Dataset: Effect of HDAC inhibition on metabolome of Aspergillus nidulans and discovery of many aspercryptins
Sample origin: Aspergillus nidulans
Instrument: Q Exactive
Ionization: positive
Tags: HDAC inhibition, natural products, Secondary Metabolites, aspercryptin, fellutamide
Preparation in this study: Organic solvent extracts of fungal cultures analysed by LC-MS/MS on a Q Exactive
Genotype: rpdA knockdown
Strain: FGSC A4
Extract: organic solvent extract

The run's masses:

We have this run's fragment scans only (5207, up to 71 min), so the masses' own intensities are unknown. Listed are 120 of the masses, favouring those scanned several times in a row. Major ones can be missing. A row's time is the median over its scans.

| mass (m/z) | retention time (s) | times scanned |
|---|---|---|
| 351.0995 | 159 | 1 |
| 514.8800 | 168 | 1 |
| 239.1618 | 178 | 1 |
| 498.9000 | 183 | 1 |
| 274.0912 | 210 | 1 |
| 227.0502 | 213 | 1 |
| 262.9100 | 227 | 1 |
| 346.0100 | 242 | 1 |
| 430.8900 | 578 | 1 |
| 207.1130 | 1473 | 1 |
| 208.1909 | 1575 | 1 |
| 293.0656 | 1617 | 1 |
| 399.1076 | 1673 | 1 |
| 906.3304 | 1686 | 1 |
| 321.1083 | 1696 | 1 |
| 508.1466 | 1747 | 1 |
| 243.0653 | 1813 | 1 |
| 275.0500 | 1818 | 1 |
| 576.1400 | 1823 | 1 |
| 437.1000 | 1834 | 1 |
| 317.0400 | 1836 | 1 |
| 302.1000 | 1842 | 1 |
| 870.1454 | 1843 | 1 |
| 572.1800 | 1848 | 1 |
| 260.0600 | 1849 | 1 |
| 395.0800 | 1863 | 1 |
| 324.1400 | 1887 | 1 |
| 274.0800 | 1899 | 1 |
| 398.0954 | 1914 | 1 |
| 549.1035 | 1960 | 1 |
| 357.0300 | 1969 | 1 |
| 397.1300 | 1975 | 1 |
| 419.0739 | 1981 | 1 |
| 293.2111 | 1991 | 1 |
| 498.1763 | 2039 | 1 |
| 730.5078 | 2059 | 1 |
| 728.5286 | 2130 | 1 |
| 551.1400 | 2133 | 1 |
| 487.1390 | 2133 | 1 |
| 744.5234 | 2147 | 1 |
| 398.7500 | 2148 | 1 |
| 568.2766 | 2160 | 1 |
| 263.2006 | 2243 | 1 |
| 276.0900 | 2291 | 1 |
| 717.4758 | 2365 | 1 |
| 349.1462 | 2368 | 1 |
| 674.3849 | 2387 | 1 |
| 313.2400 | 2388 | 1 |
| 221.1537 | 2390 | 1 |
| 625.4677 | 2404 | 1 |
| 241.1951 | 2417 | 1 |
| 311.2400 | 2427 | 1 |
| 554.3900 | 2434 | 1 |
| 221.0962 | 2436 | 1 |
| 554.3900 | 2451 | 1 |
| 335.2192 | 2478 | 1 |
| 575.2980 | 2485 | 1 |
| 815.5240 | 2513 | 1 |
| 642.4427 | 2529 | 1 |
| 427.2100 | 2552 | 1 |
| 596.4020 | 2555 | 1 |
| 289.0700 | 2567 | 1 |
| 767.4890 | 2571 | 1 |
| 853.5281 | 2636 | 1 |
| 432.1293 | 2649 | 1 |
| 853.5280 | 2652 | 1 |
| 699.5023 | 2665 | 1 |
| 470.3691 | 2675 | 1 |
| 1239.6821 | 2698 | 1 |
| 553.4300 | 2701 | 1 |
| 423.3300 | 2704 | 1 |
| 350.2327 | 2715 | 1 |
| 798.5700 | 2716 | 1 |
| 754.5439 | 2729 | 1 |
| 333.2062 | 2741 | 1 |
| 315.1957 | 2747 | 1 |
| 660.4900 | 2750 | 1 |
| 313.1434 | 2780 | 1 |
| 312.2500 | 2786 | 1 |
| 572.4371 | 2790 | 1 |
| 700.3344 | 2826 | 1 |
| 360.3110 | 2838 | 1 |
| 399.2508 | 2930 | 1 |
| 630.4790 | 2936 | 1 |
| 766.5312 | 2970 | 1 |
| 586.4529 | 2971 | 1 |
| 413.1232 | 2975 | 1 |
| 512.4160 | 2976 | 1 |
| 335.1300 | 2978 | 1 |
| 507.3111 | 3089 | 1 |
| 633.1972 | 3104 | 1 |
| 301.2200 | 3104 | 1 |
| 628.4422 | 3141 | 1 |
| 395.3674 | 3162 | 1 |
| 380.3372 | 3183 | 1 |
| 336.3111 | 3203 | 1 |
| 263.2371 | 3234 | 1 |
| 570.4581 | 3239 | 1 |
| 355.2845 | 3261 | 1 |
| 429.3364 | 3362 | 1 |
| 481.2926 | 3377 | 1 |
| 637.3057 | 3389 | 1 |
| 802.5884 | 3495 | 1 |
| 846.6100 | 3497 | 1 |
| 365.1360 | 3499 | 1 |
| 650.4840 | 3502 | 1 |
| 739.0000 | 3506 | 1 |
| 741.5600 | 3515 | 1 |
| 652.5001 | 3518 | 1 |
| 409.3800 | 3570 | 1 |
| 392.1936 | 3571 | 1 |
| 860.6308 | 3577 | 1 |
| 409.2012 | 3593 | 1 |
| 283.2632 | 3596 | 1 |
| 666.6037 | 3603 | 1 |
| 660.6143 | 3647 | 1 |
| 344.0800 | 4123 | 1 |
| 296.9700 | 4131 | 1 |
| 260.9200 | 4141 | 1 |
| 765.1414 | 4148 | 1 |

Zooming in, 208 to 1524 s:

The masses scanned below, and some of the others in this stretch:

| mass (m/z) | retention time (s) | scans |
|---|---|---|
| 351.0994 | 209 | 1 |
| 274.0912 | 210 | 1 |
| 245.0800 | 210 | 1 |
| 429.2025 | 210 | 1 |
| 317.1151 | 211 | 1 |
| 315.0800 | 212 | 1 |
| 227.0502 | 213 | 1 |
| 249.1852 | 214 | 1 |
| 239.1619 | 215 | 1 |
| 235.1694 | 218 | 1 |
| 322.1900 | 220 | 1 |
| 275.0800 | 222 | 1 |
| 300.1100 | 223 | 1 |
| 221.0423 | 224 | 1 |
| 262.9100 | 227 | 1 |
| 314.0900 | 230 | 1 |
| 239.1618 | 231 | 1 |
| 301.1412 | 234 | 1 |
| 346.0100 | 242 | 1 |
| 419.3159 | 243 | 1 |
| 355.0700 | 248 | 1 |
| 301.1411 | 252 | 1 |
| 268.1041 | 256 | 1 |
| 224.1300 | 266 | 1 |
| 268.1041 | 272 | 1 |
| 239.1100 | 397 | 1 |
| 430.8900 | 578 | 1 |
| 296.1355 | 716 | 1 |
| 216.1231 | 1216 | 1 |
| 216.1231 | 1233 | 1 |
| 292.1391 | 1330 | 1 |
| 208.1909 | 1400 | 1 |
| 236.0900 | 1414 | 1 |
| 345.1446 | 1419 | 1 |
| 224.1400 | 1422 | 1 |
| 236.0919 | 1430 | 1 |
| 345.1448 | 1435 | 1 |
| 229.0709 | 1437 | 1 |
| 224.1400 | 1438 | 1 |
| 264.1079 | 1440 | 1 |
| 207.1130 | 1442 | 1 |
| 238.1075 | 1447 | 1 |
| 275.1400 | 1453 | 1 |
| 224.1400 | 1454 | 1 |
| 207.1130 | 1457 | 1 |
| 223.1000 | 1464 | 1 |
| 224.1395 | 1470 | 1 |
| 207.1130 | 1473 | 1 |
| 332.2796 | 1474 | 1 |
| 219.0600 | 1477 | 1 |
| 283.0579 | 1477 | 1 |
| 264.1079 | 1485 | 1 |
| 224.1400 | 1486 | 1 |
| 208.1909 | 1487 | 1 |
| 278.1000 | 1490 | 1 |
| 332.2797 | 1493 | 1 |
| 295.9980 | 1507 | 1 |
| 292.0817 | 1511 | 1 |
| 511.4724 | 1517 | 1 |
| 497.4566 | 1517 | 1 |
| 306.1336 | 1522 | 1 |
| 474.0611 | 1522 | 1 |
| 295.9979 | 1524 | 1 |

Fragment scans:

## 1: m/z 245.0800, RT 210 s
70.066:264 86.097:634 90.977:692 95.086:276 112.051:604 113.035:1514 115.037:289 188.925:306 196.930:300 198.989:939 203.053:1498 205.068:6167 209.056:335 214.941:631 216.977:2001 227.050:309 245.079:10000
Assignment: Small ions: 113.035 C4H5N2O2+, 112.051 C4H6N3O+, 86.097 C5H12N+.

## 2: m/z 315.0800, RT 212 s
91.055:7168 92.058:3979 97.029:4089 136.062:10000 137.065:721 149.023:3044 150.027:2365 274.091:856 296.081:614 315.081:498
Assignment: Small ions: 97.029 C5H5O2+, 91.055 C7H7+.

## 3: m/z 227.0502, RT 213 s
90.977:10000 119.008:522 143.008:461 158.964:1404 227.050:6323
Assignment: Ranked ion formulas (unconfirmed): C7H16O4PS+ 0.36.

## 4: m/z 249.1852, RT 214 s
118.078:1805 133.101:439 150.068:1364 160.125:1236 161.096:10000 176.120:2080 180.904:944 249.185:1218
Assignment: Ion C16H25O2+, likely [M+H]+ of C16H24O2; structure open. Confidence 0.76.

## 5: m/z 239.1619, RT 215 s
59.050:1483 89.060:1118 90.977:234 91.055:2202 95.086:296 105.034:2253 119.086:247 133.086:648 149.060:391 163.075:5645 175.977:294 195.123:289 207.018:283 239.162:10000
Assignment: Ion C12H24NaO3+, likely [M+Na]+ of C12H24O3; structure open.

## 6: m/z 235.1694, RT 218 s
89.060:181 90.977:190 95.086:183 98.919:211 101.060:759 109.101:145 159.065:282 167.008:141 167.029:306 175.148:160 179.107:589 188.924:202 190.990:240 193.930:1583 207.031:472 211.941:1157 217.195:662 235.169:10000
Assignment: Losses from the precursor: C4H8 to 179.107, C2H4O2 to 175.148. Best ion formula, uncertain: C15H23O2+.

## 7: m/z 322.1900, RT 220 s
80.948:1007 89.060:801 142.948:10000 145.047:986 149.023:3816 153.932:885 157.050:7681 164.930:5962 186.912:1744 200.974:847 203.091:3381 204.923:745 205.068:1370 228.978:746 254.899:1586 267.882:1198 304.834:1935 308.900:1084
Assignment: Small ions: 89.060 C4H9O2+.

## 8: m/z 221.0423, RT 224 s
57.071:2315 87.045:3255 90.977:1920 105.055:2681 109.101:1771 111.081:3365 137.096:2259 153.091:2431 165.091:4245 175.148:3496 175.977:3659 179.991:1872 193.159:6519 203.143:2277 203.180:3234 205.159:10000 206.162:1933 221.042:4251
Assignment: Small ions: 87.045 C4H7O2+.

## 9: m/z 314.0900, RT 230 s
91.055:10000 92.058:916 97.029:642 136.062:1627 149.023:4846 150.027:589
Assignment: Tentatively 5'-Deoxy-5'-(methylsulfinyl)adenosine, C[S+]([O-])CC1OC(n2cnc3c(N)ncnc32)C(O)C1O (C11H15N5O4S, [M+H]+). Confidence 0.60.
Chance of each structure for C11H15N5O4S [M+H]+: 5'-Deoxy-5'-(methylsulfinyl)adenosine, C[S+]([O-])CC1OC(n2cnc3c(N)ncnc32)C(O)C1O, p=0.60; not listed, p=0.40

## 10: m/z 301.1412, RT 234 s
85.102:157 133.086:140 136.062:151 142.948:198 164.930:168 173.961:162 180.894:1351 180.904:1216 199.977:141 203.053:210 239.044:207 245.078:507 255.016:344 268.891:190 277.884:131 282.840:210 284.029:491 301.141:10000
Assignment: Losses from the precursor: C4H8 to 245.078. Best ion formula, uncertain: C16H22NaO4+.

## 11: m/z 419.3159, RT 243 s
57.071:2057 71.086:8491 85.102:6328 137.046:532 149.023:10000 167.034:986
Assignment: Ion C26H43O4+, likely [M+H]+ of C26H42O4; structure open. Confidence 0.98.

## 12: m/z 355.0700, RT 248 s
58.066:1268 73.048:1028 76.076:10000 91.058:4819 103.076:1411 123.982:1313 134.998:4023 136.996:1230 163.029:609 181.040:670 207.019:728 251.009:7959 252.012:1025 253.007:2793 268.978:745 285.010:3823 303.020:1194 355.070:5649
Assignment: Small ions: 103.076 C5H11O2+, 76.076 C3H10NO+, 58.066 C3H8N+.

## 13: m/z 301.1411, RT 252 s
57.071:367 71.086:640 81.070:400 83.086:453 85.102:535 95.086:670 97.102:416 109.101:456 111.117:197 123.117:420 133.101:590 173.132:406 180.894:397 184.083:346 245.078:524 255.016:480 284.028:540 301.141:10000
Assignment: Losses from the precursor: C4H8 to 245.078. Best ion formula, uncertain: C16H22NaO4+. Confidence 0.75.

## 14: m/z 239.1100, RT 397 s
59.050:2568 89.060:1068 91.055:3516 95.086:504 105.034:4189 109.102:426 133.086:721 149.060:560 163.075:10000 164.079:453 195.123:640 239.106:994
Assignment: Best ion formula, uncertain: C13H19O2S+. Confidence 0.58.

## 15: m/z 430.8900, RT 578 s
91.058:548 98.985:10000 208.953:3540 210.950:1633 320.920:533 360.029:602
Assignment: Likely inorganic or metal-containing ion. Confidence 0.80.

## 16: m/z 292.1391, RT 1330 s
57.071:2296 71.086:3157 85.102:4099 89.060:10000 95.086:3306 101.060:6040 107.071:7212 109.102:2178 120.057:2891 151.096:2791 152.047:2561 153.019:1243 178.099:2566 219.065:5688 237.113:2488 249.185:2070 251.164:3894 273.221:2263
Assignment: Losses from the precursor: C8H13NO5 to 89.060. Best ion formula, uncertain: C12H22NO7+. Confidence 0.79.

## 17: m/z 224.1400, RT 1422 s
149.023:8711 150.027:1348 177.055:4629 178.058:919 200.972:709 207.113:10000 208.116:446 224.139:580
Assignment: Losses from the precursor: NH3 to 207.113. Best ion formula, uncertain: C11H18N3O2+. This ion alone may not settle the call. Much of the strong signal is not assigned to this ion.

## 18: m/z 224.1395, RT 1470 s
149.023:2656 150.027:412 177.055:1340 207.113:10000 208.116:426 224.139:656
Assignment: Losses from the precursor: NH3 to 207.113. Best ion formula, uncertain: C11H18N3O2+. This ion alone may not settle the call. Confidence 0.81.

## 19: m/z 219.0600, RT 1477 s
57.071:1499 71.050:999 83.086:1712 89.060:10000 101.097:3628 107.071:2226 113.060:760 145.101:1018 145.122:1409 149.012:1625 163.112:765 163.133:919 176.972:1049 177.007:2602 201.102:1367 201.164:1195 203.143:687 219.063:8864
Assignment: Best ion formula, uncertain: C10H12NaO4+.

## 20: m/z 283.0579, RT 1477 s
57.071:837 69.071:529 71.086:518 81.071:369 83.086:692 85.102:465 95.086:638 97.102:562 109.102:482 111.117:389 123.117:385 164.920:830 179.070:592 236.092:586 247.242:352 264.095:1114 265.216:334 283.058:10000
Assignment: Small ions: 97.102 C7H13+, 95.086 C7H11+, 83.086 C6H11+, 69.071 C5H9+, 57.071 C4H9+.

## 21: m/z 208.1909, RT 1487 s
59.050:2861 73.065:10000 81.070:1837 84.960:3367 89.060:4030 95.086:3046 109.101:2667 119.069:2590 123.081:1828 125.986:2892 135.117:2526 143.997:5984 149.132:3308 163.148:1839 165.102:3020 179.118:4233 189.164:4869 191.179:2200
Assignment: Ion C10H26NO3+, likely [M+NH4]+ of C10H22O3; structure open.

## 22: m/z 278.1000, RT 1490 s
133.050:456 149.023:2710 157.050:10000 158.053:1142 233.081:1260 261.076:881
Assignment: Ranked ion formulas (unconfirmed): C12H17NNaO5+ 0.10.

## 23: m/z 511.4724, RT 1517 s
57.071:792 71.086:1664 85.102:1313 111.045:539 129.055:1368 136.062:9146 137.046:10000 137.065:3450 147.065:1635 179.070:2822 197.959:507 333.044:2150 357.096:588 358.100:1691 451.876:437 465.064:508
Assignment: Small ions: 111.045 C6H7O2+, 85.102 C6H13+, 71.086 C5H11+, 57.071 C4H9+.

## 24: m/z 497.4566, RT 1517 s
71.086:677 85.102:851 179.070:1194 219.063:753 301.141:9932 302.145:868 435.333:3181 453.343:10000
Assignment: Best ion formula, uncertain: C31H61O4+. The call may need more than this one scan. Much of the strong signal is not assigned to this ion.

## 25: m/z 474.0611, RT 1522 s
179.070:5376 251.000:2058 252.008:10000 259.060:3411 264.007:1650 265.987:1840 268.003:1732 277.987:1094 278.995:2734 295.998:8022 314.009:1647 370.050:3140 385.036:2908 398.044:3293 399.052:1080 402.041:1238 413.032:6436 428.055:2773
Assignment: Losses from the precursor: CH2O2 to 428.055. Ranked ion formulas (unconfirmed): C20H16N3O9S+ 0.10.

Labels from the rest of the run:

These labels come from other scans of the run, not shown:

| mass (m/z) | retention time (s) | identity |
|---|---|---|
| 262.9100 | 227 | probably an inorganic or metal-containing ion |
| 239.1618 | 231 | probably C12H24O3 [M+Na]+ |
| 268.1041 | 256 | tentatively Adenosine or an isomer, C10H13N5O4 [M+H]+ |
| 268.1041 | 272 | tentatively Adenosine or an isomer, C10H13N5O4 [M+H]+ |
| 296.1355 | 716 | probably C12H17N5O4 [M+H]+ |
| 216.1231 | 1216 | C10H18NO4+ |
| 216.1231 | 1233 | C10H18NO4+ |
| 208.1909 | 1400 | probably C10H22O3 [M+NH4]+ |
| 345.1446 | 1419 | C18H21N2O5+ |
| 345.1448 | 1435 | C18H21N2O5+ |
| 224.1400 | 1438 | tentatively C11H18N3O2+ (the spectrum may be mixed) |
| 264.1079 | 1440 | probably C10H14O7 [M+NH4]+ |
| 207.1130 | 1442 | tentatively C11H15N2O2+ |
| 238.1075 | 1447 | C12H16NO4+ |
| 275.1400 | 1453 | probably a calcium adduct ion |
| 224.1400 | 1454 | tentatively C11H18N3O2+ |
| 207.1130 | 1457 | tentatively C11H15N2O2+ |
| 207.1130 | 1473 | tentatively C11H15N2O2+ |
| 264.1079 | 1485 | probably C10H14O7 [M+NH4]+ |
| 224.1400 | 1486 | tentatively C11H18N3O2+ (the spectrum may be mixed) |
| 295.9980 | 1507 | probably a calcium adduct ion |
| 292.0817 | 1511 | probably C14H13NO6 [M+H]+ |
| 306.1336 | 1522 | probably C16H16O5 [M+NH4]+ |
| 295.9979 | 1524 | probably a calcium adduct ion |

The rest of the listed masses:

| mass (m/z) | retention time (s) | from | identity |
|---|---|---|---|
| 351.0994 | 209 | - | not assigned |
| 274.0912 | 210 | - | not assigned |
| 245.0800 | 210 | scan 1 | not assigned |
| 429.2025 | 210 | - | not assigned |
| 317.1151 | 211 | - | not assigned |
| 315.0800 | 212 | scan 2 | not assigned |
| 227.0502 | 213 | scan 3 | not assigned |
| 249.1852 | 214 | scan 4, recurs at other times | probably C16H24O2 [M+H]+ (perhaps background, or a peak's tail) |
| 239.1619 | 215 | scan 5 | probably C12H24O3 [M+Na]+ |
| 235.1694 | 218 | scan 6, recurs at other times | tentatively C15H23O2+ (perhaps background, or a peak's tail) |
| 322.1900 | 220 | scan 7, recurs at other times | not assigned (perhaps background, or a peak's tail) |
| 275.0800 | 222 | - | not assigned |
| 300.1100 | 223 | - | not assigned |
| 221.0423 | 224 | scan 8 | not assigned |
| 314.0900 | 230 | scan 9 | tentatively 5'-Deoxy-5'-(methylsulfinyl)adenosine, C11H15N5O4S [M+H]+ |
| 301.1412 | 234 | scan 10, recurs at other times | tentatively C16H22NaO4+ (perhaps background, or a peak's tail) |
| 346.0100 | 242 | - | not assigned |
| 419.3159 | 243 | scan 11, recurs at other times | probably C26H42O4 [M+H]+ (perhaps background, or a peak's tail) |
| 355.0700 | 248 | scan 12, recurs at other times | not assigned (perhaps background, or a peak's tail) |
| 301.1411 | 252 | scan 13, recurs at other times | tentatively C16H22NaO4+ (perhaps background, or a peak's tail) |
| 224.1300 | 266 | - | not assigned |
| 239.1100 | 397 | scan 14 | tentatively C13H19O2S+ |
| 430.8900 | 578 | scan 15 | probably an inorganic or metal-containing ion |
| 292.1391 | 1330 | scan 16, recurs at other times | tentatively C12H22NO7+ (perhaps background, or a peak's tail) |
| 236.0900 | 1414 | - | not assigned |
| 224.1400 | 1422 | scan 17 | tentatively C11H18N3O2+ (the spectrum may be mixed) |
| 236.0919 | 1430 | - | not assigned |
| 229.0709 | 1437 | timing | probably [M+H-H2O]+ of the molecule that gives 264.1079 (C10H14O7) |
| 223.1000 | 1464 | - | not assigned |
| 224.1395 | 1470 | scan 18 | tentatively C11H18N3O2+ |
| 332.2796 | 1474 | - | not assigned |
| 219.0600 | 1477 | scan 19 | tentatively C10H12NaO4+ |
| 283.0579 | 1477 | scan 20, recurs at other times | not assigned (perhaps background, or a peak's tail) |
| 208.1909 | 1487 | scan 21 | probably C10H22O3 [M+NH4]+ |
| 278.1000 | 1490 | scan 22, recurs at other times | not assigned (perhaps background, or a peak's tail) |
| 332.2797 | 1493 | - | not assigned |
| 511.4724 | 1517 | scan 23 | not assigned |
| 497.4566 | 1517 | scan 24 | tentatively C31H61O4+ (the spectrum may be mixed) |
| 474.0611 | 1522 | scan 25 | not assigned |

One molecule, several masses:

- At 1440 s, 2 masses probably come from one molecule, C10H14O7: 264.1079 [M+NH4]+ and 229.0709 [M+H-H2O]+.